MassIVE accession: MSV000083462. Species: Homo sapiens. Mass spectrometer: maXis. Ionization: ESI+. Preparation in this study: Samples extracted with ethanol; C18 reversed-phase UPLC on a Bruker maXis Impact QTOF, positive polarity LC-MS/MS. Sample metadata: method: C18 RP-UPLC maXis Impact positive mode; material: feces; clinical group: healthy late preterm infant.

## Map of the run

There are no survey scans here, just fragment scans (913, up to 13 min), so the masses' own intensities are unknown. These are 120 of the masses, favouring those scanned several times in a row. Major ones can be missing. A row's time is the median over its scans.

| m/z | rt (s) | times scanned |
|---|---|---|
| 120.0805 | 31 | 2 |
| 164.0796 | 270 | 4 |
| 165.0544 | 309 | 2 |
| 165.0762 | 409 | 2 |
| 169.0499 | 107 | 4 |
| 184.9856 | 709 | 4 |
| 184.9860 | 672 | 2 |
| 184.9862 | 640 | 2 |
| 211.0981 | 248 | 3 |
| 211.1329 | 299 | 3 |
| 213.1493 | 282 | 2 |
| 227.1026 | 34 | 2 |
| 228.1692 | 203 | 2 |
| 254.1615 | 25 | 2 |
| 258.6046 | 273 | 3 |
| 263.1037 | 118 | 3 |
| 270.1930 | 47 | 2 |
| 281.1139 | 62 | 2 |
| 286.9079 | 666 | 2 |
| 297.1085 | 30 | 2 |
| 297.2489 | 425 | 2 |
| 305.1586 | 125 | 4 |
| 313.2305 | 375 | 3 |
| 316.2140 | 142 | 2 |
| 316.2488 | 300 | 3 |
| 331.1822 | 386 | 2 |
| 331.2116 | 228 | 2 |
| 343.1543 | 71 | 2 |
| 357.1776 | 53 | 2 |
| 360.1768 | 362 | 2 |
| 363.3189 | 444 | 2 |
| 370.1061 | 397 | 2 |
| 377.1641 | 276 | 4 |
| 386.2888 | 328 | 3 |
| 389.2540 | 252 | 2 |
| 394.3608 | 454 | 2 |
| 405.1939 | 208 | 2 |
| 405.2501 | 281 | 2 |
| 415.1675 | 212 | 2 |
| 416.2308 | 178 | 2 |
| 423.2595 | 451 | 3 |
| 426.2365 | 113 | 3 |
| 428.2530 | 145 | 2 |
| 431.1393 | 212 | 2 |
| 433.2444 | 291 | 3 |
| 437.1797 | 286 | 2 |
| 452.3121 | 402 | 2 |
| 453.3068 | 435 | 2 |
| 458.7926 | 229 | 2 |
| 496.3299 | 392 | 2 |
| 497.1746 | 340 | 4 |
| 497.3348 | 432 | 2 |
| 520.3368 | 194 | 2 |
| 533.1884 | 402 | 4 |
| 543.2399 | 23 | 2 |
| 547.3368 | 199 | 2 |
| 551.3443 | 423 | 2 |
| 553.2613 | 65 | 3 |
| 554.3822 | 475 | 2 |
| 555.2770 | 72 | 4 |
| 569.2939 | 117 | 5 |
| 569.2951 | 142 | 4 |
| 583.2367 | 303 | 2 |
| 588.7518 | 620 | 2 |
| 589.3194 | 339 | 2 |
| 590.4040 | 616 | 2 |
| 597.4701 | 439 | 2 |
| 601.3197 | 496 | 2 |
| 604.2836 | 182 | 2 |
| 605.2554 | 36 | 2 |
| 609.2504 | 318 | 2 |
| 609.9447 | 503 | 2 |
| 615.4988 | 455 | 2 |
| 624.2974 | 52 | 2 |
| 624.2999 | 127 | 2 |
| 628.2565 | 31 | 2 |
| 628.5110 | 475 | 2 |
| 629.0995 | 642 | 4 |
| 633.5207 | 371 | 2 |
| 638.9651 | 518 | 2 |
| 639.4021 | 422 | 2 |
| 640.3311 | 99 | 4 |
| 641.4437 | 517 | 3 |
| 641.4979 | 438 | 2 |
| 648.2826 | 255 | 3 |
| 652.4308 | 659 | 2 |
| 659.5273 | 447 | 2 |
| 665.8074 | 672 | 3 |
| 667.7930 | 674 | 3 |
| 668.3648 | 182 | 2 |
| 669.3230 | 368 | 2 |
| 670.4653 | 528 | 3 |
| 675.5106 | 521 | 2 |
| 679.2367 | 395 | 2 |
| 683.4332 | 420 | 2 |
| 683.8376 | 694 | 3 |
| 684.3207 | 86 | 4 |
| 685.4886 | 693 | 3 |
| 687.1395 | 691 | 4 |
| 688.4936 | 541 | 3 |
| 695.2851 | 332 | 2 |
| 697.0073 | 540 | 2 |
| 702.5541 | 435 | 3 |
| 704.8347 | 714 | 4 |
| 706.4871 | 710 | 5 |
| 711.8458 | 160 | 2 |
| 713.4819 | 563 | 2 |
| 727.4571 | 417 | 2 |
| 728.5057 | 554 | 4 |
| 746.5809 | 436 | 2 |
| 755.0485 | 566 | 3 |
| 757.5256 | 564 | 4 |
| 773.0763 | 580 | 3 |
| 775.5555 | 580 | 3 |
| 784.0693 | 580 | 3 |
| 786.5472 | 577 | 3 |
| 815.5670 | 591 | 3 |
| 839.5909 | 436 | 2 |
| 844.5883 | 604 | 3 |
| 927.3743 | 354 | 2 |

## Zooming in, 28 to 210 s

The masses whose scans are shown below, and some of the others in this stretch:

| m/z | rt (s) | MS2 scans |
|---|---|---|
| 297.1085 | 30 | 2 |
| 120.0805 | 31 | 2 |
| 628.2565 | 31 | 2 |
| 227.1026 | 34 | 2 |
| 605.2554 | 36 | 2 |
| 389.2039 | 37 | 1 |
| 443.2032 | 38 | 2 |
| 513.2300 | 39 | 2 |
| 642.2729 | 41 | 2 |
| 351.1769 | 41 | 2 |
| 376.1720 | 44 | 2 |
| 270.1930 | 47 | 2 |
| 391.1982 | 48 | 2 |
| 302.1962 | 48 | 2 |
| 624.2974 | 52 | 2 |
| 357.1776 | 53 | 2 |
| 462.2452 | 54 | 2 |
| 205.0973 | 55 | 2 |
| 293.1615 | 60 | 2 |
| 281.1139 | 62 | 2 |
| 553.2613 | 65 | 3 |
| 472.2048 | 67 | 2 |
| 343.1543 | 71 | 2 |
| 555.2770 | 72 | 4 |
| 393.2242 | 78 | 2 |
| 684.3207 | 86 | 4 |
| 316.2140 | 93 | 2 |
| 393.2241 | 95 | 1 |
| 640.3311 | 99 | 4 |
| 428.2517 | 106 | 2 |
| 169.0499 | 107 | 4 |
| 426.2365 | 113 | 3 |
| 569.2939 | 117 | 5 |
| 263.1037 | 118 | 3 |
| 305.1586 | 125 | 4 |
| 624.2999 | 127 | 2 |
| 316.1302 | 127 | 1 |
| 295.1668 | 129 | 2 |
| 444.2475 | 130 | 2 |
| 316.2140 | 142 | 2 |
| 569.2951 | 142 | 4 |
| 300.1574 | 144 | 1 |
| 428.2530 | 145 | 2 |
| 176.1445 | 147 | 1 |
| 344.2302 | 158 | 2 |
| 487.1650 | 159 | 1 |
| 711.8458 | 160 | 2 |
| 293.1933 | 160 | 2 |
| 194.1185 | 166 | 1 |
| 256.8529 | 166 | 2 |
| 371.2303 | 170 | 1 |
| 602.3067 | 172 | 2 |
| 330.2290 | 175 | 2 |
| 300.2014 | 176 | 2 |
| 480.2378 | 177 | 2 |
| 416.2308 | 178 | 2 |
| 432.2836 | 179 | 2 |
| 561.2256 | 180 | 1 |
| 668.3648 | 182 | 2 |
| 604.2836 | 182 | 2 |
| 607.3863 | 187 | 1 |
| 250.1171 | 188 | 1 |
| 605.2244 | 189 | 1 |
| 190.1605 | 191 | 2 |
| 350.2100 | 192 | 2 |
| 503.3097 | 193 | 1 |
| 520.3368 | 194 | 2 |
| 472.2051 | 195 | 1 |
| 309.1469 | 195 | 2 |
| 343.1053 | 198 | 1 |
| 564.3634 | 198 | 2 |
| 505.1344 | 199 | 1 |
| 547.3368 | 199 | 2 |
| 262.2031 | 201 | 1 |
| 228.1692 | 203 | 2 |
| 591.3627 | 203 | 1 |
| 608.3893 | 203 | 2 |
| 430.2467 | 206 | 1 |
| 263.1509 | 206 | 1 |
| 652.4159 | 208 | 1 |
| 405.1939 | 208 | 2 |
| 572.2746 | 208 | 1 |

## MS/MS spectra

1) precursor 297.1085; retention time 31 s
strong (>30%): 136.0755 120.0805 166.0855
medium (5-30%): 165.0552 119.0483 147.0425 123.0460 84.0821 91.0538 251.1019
C13H17N2O6+; most likely C13H16N2O6 as [M+H]+. No structure assigned.
Annotated peaks:
- 84.0821: C5H10N+
- 91.0538: C7H7+
- 119.0483: C8H7O+
- 120.0805: C8H10N+
- 123.0460: C7H7O2+
- 136.0755: C8H10NO+
- 147.0425: C9H7O2+
- 165.0552: C9H9O3+
- 166.0855: C9H12NO2+
- 251.1019: C12H15N2O4+
Candidates for C13H16N2O6 [M+H]+, with the chance of each:
- NC(CC(=O)NC(Cc1ccc(O)cc1)C(=O)O)C(=O)O 6%
- Aspartyltyrosine, NC(CC(=O)O)C(=O)NC(Cc1ccc(O)cc1)C(=O)O 6%
- not listed 88%

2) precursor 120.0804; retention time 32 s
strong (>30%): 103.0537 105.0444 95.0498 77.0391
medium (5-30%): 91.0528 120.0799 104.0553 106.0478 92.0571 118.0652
Composition C8H10N+; not identified further. May be an in-source fragment.
Annotated peaks:
- 77.0391: C6H5+
- 91.0528: C7H7+
- 103.0537: C8H7+
- 120.0799: precursor

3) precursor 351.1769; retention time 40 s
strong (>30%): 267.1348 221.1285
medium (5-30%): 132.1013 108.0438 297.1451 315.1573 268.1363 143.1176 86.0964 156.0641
C14H27N2O8+; most likely C14H26N2O8 as [M+H]+. No structure assigned.
Annotated peaks:
- 86.0964: C5H12N+
- 108.0438: C6H6NO+
- 132.1013: C6H14NO2+
- 143.1176: C7H15N2O+
- 156.0641: C7H10NO3+
- 221.1285: C12H17N2O2+
- 267.1348: C13H19N2O4+
- 297.1451: C14H21N2O5+
- 315.1573: C14H23N2O6+

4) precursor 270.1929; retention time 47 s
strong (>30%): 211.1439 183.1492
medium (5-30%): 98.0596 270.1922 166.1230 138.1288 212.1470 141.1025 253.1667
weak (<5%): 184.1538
C12H24N5O2+; most likely C12H23N5O2 as [M+H]+. No structure assigned. Class: Carboxylic acids and derivatives.
Annotated peaks:
- 98.0596: C5H8NO+
- 138.1288: C9H16N+
- 141.1025: C7H13N2O+
- 166.1230: C10H16NO+
- 183.1492: C10H19N2O+
- 211.1439: C11H19N2O2+
- 253.1667: C12H21N4O2+
- 270.1922: precursor
Candidates for C12H23N5O2 [M+H]+, with the chance of each:
- cyclo(L-Leu-Arg), CC(C)CC1NC(=O)C(CCCNC(=N)N)NC1=O 44%
- CCC(C)C1NC(=O)C(CCCNC(=N)N)NC1=O (in silico) 7%
- not listed 49%

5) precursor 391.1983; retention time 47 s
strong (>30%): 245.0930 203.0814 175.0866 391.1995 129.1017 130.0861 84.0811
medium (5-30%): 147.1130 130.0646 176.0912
C19H27N4O5+; most likely C19H26N4O5 as [M+H]+. No structure assigned.
Annotated peaks:
- 84.0811: C5H10N+
- 129.1017: C6H13N2O+
- 130.0646: C9H8N+
- 130.0861: C6H12NO2+
- 147.1130: C6H15N2O2+
- 175.0866: C10H11N2O+
- 203.0814: C11H11N2O2+
- 245.0930: C13H13N2O3+
- 391.1995: precursor
Candidates for C19H26N4O5 [M+H]+, with the chance of each:
- NCCCCC(NC(=O)CC1NC(=O)C(Cc2ccccc2)NC1=O)C(=O)O (in silico) 19%
- not listed 81%

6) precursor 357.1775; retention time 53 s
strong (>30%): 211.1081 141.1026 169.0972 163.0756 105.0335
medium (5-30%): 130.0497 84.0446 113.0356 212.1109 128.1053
C15H25N4O6+; most likely C15H24N4O6 as [M+H]+. No structure assigned.
Annotated peaks:
- 84.0446: C4H6NO+
- 105.0335: C7H5O+
- 113.0356: C4H5N2O2+
- 130.0497: C5H8NO3+
- 141.1026: C7H13N2O+
- 163.0756: C10H11O2+
- 169.0972: C8H13N2O2+
- 211.1081: C10H15N2O3+
Candidates for C15H24N4O6 [M+H]+, with the chance of each:
- CC(C)CC1NC(=O)C(CC(=O)NC(CCC(N)=O)C(=O)O)NC1=O (in silico) 15%
- not listed 85%

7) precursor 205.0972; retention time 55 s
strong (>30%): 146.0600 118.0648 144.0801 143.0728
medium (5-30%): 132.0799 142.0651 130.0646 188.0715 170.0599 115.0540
[M+H]+ of Tryptophan (C11H12N2O2); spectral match. NC(Cc1c[nH]c2ccccc12)C(=O)O. (Organoheterocyclic compounds / Indoles and derivatives).
Annotated peaks:
- 115.0540: C9H7+
- 118.0648: C8H8N+ (*c1c[nH]c2ccccc12)
- 130.0646: C9H8N+ indolylmethyl (quinolinium)
- 132.0799: C9H10N+ (*Cc1c[nH]c2ccccc12)
- 142.0651: C10H8N+
- 144.0801: C10H10N+
- 146.0600: C9H8NO+
- 170.0599: C11H8NO+
- 188.0715: C11H10NO2+

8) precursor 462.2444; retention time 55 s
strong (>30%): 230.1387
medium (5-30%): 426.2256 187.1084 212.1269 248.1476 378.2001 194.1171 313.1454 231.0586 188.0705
C20H36N3O9+; most likely C20H35N3O9 as [M+H]+. No structure assigned. Class: Carboxylic acids and derivatives.
Annotated peaks:
- 187.1084: C8H15N2O3+
- 188.0705: C11H10NO2+
- 194.1171: C11H16NO2+
- 230.1387: C11H20NO4+
- 248.1476: C11H22NO5+
- 313.1454: C19H21O4+
- 426.2256: C20H32N3O7+
Candidates for C20H35N3O9 [M+H]+, with the chance of each:
- CCC(C)C(NCC(=O)C(O)C(O)C(O)CO)C(=O)N1CCCC1C(=O)NC(C)C(=O)O (in silico) 9%
- CC(C)CC(NCC(=O)C(O)C(O)C(O)CO)C(=O)N1CCCC1C(=O)NC(C)C(=O)O (in silico) 9%
- not listed 82%

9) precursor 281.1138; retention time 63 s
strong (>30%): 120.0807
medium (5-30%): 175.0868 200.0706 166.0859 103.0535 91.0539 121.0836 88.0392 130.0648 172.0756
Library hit: Asp-Phe; C13H16N2O5; [M+H]+; NC(CC(=O)O)C(=O)NC(Cc1ccccc1)C(=O)O. (Organic acids and derivatives > Carboxylic acids and derivatives).
Annotated peaks:
- 88.0392: C3H6NO2+
- 91.0539: C7H7+ benzyl/tropylium
- 103.0535: C8H7+
- 120.0807: C8H10N+ phenylalanine immonium
- 130.0648: C9H8N+
- 166.0859: C9H12NO2+ (*NC(Cc1ccccc1)C(=O)O)
- 172.0756: C11H10NO+
- 175.0868: C10H11N2O+
- 200.0706: C12H10NO2+

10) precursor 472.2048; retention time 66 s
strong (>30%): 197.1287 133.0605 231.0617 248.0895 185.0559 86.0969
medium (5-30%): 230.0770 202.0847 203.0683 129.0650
C19H30N5O9+; most likely C19H29N5O9 as [M+H]+. No structure assigned.
Annotated peaks:
- 86.0969: C5H12N+
- 129.0650: C5H9N2O2+
- 133.0605: C4H9N2O3+
- 185.0559: C7H9N2O4+
- 197.1287: C10H17N2O2+
- 230.0770: C8H12N3O5+
- 231.0617: C8H11N2O6+

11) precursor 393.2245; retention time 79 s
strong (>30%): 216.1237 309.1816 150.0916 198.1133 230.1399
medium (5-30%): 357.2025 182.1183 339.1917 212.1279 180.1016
C17H33N2O8+; most likely C17H32N2O8 as [M+H]+. No structure assigned. Class: Carboxylic acids and derivatives.
Annotated peaks:
- 150.0916: C9H12NO+
- 180.1016: C10H14NO2+
- 182.1183: C10H16NO2+
- 198.1133: C10H16NO3+
- 212.1279: C11H18NO3+
- 216.1237: C10H18NO4+
- 230.1399: C11H20NO4+
- 309.1816: C16H25N2O4+
- 339.1917: C17H27N2O5+
- 357.2025: C17H29N2O6+

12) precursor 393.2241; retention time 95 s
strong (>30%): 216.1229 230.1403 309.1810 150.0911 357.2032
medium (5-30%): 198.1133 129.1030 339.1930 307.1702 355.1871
C17H33N2O8+; most likely C17H32N2O8 as [M+H]+. No structure assigned. Class: Carboxylic acids and derivatives.
Annotated peaks:
- 129.1030: C6H13N2O+
- 150.0911: C9H12NO+
- 198.1133: C10H16NO3+
- 216.1229: C10H18NO4+
- 230.1403: C11H20NO4+
- 309.1810: C16H25N2O4+
- 339.1930: C17H27N2O5+
- 357.2032: C17H29N2O6+

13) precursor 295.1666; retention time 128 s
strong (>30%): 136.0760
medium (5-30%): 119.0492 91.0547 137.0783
[M+H]+ of C15H22N2O4: H-Tyr-Leu-OH, CC(C)CC(NC(=O)C(N)Cc1ccc(O)cc1)C(=O)O, or an isomer much like it. Class: Carboxylic acids and derivatives.
Annotated peaks:
- 91.0547: C7H7+
- 119.0492: C8H7O+
- 136.0760: C8H10NO+
Candidates for C15H22N2O4 [M+H]+, with the chance of each:
- H-Tyr-Leu-OH, CC(C)CC(NC(=O)C(N)Cc1ccc(O)cc1)C(=O)O 41%
- H-Tyr-Ile-OH, CCC(C)C(NC(=O)C(N)Cc1ccc(O)cc1)C(=O)O 9%
- not listed 50%

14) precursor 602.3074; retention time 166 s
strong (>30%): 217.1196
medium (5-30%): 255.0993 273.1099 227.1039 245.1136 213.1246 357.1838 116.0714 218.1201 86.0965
C26H44N5O11+; most likely C26H43N5O11 as [M+H]+. No structure assigned. Class: Polypeptides.
Annotated peaks:
- 86.0965: C5H12N+
- 116.0714: C5H10NO2+
- 213.1246: C10H17N2O3+
- 217.1196: C9H17N2O4+
- 227.1039: C10H15N2O4+
- 245.1136: C10H17N2O5+
- 357.1838: C13H29N2O9+

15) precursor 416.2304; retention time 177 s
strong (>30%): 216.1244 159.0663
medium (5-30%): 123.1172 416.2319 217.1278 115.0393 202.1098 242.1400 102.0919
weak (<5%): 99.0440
C20H34NO8+; most likely C20H33NO8 as [M+H]+. No structure assigned.
Annotated peaks:
- 99.0440: C5H7O2+
- 102.0919: C5H12NO+
- 115.0393: C5H7O3+
- 123.1172: C9H15+
- 159.0663: C7H11O4+
- 202.1098: C9H16NO4+
- 216.1244: C10H18NO4+
- 242.1400: C12H20NO4+
- 416.2319: precursor
Candidates for C20H33NO8 [M+H]+, with the chance of each:
- COC(=O)CCC(=O)OCCN1C(C)(C)CC(OC(=O)CCC(=O)O)CC1(C)C (in silico) 17%
- not listed 83%

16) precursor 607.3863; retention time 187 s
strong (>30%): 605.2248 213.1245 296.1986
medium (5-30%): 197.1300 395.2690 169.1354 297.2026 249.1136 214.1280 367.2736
C30H51N6O7+; most likely C30H50N6O7 as [M+H]+. No structure assigned. Class: Polypeptides.
Annotated peaks:
- 169.1354: C9H17N2O+
- 197.1300: C10H17N2O2+
- 213.1245: C10H17N2O3+
Candidates for C30H50N6O7 [M+H]+, with the chance of each:
- CC(C)C(NC(=O)C1CCCN1)C(=O)NC(C(=O)NC(C(=O)N1CCCC1C(=O)N1CCCC1C(=O)O)C(C)C)C(C)C 27%
- CC(C)C(N)C(=O)N1CCCC1C(=O)NC(C(=O)NC(C(=O)N1CCCC1C(=O)N1CCCC1C(=O)O)C(C)C)C(C)C (in silico) 7%
- not listed 66%

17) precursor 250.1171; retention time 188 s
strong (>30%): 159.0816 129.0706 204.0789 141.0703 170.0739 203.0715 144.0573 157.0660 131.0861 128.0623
Composition C14H17O4+; not identified further. The selected precursor is its M+1 isotope peak.

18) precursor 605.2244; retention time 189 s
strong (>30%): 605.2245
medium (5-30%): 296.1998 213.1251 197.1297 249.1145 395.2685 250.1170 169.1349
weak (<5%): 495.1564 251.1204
C28H38NaO13+; most likely C28H38O13 as [M+Na]+. No structure assigned. This scan alone may not settle the call.
Annotated peaks:
- 213.1251: C13H18NaO+
- 249.1145: C14H17O4+
- 495.1564: C23H27O12+

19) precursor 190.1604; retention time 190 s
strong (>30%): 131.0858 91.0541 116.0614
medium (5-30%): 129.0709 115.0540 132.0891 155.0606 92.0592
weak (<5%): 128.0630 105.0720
Composition C13H20N+; not identified further.
Annotated peaks:
- 91.0541: C7H7+
- 131.0858: C10H11+

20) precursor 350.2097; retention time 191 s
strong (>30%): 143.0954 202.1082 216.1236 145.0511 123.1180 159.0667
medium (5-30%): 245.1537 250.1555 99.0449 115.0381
[M+H]+ of C18H27N3O4; a weak lead is Ile-Ala-Phe, CCC(C)C(N)C(=O)NC(C)C(=O)NC(Cc1ccccc1)C(=O)O or something close to it. Class: Polypeptides. This scan alone may not settle the call.
Annotated peaks:
- 99.0449: C5H7O2+
- 115.0381: C5H7O3+
- 123.1180: C9H15+
- 145.0511: C6H9O4+
- 159.0667: C7H11O4+
- 202.1082: C9H16NO4+
- 216.1236: C10H18NO4+
- 245.1537: C16H21O2+
- 250.1555: C13H20N3O2+

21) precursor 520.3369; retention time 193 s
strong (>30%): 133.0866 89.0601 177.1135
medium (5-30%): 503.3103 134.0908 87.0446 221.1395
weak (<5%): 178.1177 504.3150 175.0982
C22H46O12, seen as [M+NH4]+. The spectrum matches undecaethylene glycol, OCCOCCOCCOCCOCCOCCOCCOCCOCCOCCOCCO (MSI level 2). No standard was run, so an isomer is possible.
Annotated peaks:
- 87.0446: C4H7O2+
- 89.0601: C4H9O2+ (*CCOCCO)
- 133.0866: C6H13O3+ (*CCOCCOCCO)
- 175.0982: C8H15O4+
- 177.1135: C8H17O4+ (*CCOCCOCCOCCO)
- 221.1395: C10H21O5+ (*CCOCCOCCOCCOCCO)
- 503.3103: C22H47O12+

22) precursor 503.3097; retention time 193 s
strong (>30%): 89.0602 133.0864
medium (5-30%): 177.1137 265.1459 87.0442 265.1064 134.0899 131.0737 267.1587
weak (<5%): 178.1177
Elutes with scan 21, and the two masses fit one molecule, C22H46O12, as [M+NH4]+ there and [M+H]+ here. Putatively undecaethylene glycol (C22H46O12, [M+H]+): OCCOCCOCCOCCOCCOCCOCCOCCOCCOCCOCCO. Compound class: Organic oxygen compounds > Organooxygen compounds.
Annotated peaks:
- 87.0442: C4H7O2+
- 89.0602: C4H9O2+ (*CCOCCO)
- 133.0864: C6H13O3+ (*CCOCCOCCO)
- 177.1137: C8H17O4+ (*CCOCCOCCOCCO)

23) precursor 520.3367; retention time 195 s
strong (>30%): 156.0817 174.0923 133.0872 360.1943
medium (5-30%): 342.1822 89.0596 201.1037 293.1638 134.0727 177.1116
Ion formula probably C22H50NO12+. This scan alone may not settle the call.
Annotated peaks:
- 89.0596: C4H9O2+
- 133.0872: C6H13O3+
- 156.0817: C11H10N+
- 174.0923: C11H12NO+
- 177.1116: C8H17O4+

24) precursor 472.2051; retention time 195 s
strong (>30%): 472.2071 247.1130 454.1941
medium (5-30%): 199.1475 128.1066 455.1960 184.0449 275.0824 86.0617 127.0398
Precursor loses H2O to 454.1941. Fragments with one fitting formula: 86.0617 C4H8NO+. Ranked ion formulas (unconfirmed): C22H34NO8S+, score 0.25. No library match.

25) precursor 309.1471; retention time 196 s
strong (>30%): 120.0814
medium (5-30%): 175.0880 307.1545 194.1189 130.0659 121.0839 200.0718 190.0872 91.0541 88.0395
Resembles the [M+H]+ spectrum of Aspartame (COC(=O)C(Cc1ccccc1)NC(=O)C(N)CC(=O)O, m/z 295.1288); the precursor differs by +CH2. That gives C15H20N2O5 ([M+H]+). The scaffold is a hypothesis.
Annotated peaks:
- 88.0395: C3H6NO2+
- 91.0541: C7H7+
- 120.0814: C8H10N+
- 130.0659: C9H8N+
- 175.0880: C10H11N2O+
- 190.0872: C11H12NO2+
- 194.1189: C11H16NO2+
- 200.0718: C12H10NO2+

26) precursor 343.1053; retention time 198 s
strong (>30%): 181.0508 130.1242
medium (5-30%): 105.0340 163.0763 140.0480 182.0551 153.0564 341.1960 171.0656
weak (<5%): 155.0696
[M+H-H2O]+ of C15H20O10; a weak lead is COc1cc(C(=O)OCC2OC(O)C(O)C(O)C2O)cc(OC)c1O or something close to it.
Annotated peaks:
- 105.0340: C7H5O+
- 153.0564: C8H9O3+
- 155.0696: C8H11O3+
- 163.0763: C10H11O2+
- 171.0656: C8H11O4+
- 181.0508: C9H9O4+
Candidates for C15H20O10 [M+H-H2O]+, with the chance of each:
- COc1cc(C(=O)OCC2OC(O)C(O)C(O)C2O)cc(OC)c1O 30%
- Benzoic acid + 1O, 2MeO, O-Hex, COc1cc(C(=O)OC2OC(CO)C(O)C(O)C2O)cc(OC)c1O 8%
- COc1cc(C(=O)OC2C(O)OC(CO)C(O)C2O)cc(OC)c1O 5%
- COc1cc(C(=O)OC2C(O)C(O)OC(CO)C2O)cc(OC)c1O (in silico) 4%
- not listed 53%

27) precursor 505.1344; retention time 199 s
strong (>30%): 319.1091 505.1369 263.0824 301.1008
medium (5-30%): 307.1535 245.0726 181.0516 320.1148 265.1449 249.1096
Composition C22H26NaO12+; not identified further. This scan alone may not settle the call.

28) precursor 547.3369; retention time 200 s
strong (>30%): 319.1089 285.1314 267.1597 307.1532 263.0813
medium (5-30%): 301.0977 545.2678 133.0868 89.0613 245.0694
Composition C24H51O13+; not identified further. This scan alone may not settle the call. Some main peaks are unassigned, so the spectrum may be mixed.

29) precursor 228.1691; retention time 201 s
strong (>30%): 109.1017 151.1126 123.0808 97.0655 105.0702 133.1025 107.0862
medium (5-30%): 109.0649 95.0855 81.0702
C13H23O3+; most likely C13H22O3 as [M+H]+. No structure assigned. The selected precursor is its M+1 isotope peak.

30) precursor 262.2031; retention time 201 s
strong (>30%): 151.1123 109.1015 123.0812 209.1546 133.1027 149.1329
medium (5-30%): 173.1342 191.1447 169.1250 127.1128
C13H28NO4+; most likely C13H24O4 as [M+NH4]+. No structure assigned.
Annotated peaks:
- 109.1015: C8H13+
- 123.0812: C8H11O+
- 127.1128: C8H15O+
- 133.1027: C10H13+
- 149.1329: C11H17+
- 151.1123: C10H15O+
- 173.1342: C13H17+
- 191.1447: C13H19O+
- 209.1546: C13H21O2+

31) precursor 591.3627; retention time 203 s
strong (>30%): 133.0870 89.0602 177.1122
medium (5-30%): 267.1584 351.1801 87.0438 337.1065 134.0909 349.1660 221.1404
Level 3: C26H54O14 | [M+H]+ | HO-PEG13-OH or isomer | OCCOCCOCCOCCOCCOCCOCCOCCOCCOCCOCCOCCOCCO.
Annotated peaks:
- 87.0438: C4H7O2+
- 89.0602: C4H9O2+
- 133.0870: C6H13O3+
- 177.1122: C8H17O4+
- 221.1404: C10H21O5+

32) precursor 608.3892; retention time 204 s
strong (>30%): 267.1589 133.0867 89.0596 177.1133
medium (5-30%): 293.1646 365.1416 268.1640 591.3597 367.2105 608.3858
Comes out with scan 31, and the two masses fit one molecule, C26H54O14, as [M+H]+ there and [M+NH4]+ here. [M+NH4]+ of C26H54O14, probably HO-PEG13-OH, OCCOCCOCCOCCOCCOCCOCCOCCOCCOCCOCCOCCOCCO. Class: Organooxygen compounds.
Annotated peaks:
- 89.0596: C4H9O2+ (*CCOCCO)
- 133.0867: C6H13O3+ (*CCOCCOCCO)
- 177.1133: C8H17O4+ (*CCOCCOCCOCCO)
- 267.1589: C15H23O4+
- 591.3597: C26H55O14+
- 608.3858: precursor
Candidates for C26H54O14 [M+NH4]+, with the chance of each:
- HO-PEG13-OH, OCCOCCOCCOCCOCCOCCOCCOCCOCCOCCOCCOCCOCCO 71%
- not listed 29%

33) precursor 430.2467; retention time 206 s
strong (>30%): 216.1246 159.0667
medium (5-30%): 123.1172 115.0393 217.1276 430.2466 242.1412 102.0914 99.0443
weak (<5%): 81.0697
[M+H]+ of C21H35NO8, probably COC(=O)CCC(=O)OCCN1C(C)(C)CC(OC(=O)CCC(=O)OC)CC1(C)C. Class: Carboxylic acids and derivatives.
Annotated peaks:
- 99.0443: C5H7O2+
- 102.0914: C5H12NO+
- 115.0393: C5H7O3+ (*C(=O)CCC(=O)OC)
- 123.1172: C9H15+
- 159.0667: C7H11O4+ (*CCOC(=O)CCC(=O)OC)
- 216.1246: C10H18NO4+
- 242.1412: C12H20NO4+
- 430.2466: precursor
Candidates for C21H35NO8 [M+H]+, with the chance of each:
- COC(=O)CCC(=O)OCCN1C(C)(C)CC(OC(=O)CCC(=O)OC)CC1(C)C 78%
- not listed 22%

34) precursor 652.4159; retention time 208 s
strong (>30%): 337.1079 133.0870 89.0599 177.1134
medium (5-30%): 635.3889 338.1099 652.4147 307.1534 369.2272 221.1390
Composition C28H62NO15+; not identified further. Class: Organooxygen compounds.
Annotated peaks:
- 89.0599: C4H9O2+
- 133.0870: C6H13O3+
- 177.1134: C8H17O4+
- 221.1390: C10H21O5+
- 307.1534: C17H23O5+
- 635.3889: C28H59O15+
- 652.4147: precursor

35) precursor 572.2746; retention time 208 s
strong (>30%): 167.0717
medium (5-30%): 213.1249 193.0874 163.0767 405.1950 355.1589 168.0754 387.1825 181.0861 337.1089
[M+NH4]+ of C27H38O12; a weak lead is Ssioriside, COc1cc(CC(CO)C(COC2OCC(O)C(O)C2O)Cc2cc(OC)c(O)c(OC)c2)cc(OC)c1O or something close to it. Class: Lignan glycosides.
Annotated peaks:
- 163.0767: C10H11O2+
- 167.0717: C9H11O3+
- 181.0861: C10H13O3+
- 193.0874: C11H13O3+
- 355.1589: C14H27O10+
- 387.1825: C15H31O11+

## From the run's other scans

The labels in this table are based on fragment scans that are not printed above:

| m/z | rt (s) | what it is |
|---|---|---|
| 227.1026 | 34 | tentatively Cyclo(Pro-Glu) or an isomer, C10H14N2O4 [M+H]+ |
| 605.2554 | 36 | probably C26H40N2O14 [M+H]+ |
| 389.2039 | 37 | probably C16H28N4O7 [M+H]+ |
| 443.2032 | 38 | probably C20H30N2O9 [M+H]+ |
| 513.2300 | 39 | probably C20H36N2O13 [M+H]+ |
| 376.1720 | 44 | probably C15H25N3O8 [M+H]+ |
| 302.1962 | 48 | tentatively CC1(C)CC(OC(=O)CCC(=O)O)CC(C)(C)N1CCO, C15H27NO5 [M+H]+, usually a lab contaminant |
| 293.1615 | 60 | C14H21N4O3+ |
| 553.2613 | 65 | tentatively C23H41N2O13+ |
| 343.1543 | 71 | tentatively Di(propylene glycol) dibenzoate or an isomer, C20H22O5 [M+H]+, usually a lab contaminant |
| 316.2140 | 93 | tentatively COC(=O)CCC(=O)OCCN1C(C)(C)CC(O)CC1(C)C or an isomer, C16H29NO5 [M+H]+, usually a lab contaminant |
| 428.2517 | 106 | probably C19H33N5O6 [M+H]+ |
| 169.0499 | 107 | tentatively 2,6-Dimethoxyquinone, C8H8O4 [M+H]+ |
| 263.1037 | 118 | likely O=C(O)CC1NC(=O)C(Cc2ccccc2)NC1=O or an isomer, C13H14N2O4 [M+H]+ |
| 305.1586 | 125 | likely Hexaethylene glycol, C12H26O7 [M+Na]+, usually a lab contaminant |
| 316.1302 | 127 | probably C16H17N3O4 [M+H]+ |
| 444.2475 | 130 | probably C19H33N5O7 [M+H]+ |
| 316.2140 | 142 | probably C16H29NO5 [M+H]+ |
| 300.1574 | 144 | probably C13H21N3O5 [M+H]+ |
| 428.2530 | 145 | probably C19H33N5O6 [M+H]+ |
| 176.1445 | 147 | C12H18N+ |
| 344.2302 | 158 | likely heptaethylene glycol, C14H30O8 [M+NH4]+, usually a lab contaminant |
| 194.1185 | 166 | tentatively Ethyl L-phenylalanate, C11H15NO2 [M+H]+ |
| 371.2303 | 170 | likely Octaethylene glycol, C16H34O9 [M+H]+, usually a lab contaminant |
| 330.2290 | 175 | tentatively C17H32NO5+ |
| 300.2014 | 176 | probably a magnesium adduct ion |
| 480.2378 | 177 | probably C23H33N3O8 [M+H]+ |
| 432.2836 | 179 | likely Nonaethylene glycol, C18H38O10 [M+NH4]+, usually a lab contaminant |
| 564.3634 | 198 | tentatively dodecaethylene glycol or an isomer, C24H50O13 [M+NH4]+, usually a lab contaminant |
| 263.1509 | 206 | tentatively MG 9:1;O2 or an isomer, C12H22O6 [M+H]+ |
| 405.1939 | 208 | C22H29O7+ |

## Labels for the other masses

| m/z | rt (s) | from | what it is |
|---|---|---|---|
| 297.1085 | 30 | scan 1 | probably C13H16N2O6 [M+H]+ |
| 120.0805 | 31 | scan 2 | C8H10N+ |
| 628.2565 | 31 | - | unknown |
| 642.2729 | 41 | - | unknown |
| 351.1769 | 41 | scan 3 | probably C14H26N2O8 [M+H]+ |
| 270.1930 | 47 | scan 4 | probably C12H23N5O2 [M+H]+ |
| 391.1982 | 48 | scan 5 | probably C19H26N4O5 [M+H]+ |
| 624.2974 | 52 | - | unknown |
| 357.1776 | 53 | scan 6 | probably C15H24N4O6 [M+H]+ |
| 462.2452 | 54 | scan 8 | probably C20H35N3O9 [M+H]+ |
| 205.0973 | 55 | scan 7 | putatively Tryptophan, C11H12N2O2 [M+H]+ |
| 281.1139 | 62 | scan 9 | putatively Asp-Phe, C13H16N2O5 [M+H]+ |
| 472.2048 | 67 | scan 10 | probably C19H29N5O9 [M+H]+ |
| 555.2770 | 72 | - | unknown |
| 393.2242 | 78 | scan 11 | probably C17H32N2O8 [M+H]+ |
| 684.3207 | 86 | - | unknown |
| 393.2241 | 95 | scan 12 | probably C17H32N2O8 [M+H]+ |
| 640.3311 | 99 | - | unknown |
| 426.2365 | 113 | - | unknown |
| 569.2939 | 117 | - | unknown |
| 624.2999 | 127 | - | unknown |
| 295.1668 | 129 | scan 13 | H-Tyr-Leu-OH or an isomer, C15H22N2O4 [M+H]+ |
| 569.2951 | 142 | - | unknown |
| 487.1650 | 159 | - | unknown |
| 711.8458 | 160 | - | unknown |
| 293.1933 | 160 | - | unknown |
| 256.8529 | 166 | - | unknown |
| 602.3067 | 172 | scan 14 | probably C26H43N5O11 [M+H]+ |
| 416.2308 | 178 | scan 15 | probably C20H33NO8 [M+H]+ |
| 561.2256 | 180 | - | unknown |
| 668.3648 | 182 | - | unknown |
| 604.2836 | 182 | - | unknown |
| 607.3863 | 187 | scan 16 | probably C30H50N6O7 [M+H]+ |
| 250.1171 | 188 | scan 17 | perhaps an isotope peak of C14H17O4+ |
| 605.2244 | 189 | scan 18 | probably C28H38O13 [M+Na]+ |
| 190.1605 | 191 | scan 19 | C13H20N+ |
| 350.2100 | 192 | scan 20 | tentatively Ile-Ala-Phe or an isomer, C18H27N3O4 [M+H]+ |
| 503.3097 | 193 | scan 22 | putatively undecaethylene glycol, C22H46O12 [M+H]+, usually a lab contaminant |
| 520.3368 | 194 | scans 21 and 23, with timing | probably [M+NH4]+ of the molecule that gives 503.3097 (putatively undecaethylene glycol), usually a lab contaminant |
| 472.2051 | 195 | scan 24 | unknown |
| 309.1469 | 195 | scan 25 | probably C15H20N2O5 [M+H]+ |
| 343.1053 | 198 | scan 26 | tentatively COc1cc(C(=O)OCC2OC(O)C(O)C(O)C2O)cc(OC)c1O or an isomer, C15H20O10 [M+H-H2O]+ |
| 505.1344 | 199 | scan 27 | probably C22H26NaO12+ |
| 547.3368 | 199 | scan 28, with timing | probably [M+H]+ of the molecule that gives 564.3634 (tentatively dodecaethylene glycol or an isomer), usually a lab contaminant |
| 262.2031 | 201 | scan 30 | probably C13H24O4 [M+NH4]+ |
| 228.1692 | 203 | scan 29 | perhaps an isotope peak of C13H23O3+ |
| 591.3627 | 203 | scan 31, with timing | probably [M+H]+ of the molecule that gives 608.3893 (likely HO-PEG13-OH), usually a lab contaminant |
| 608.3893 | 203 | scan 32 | likely HO-PEG13-OH, C26H54O14 [M+NH4]+, usually a lab contaminant |
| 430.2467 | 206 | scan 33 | likely COC(=O)CCC(=O)OCCN1C(C)(C)CC(OC(=O)CCC(=O)OC)CC1(C)C, C21H35NO8 [M+H]+, usually a lab contaminant |
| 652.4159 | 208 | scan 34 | C28H62NO15+, in a PEG-type series, so probably a contaminant |
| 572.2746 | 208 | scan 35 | tentatively Ssioriside or an isomer, C27H38O12 [M+NH4]+ |

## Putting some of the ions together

- At 193 s, 2 masses probably come from one molecule, putatively undecaethylene glycol (C22H46O12), usually a lab contaminant: 503.3097 [M+H]+ and 520.3368 [M+NH4]+.
- At 198 s, 2 masses probably come from one molecule, tentatively dodecaethylene glycol or an isomer (C24H50O13), usually a lab contaminant: 564.3634 [M+NH4]+ and 547.3368 [M+H]+.
- At 203 s, 2 masses probably come from one molecule, likely HO-PEG13-OH (C26H54O14), usually a lab contaminant: 608.3893 [M+NH4]+ and 591.3627 [M+H]+.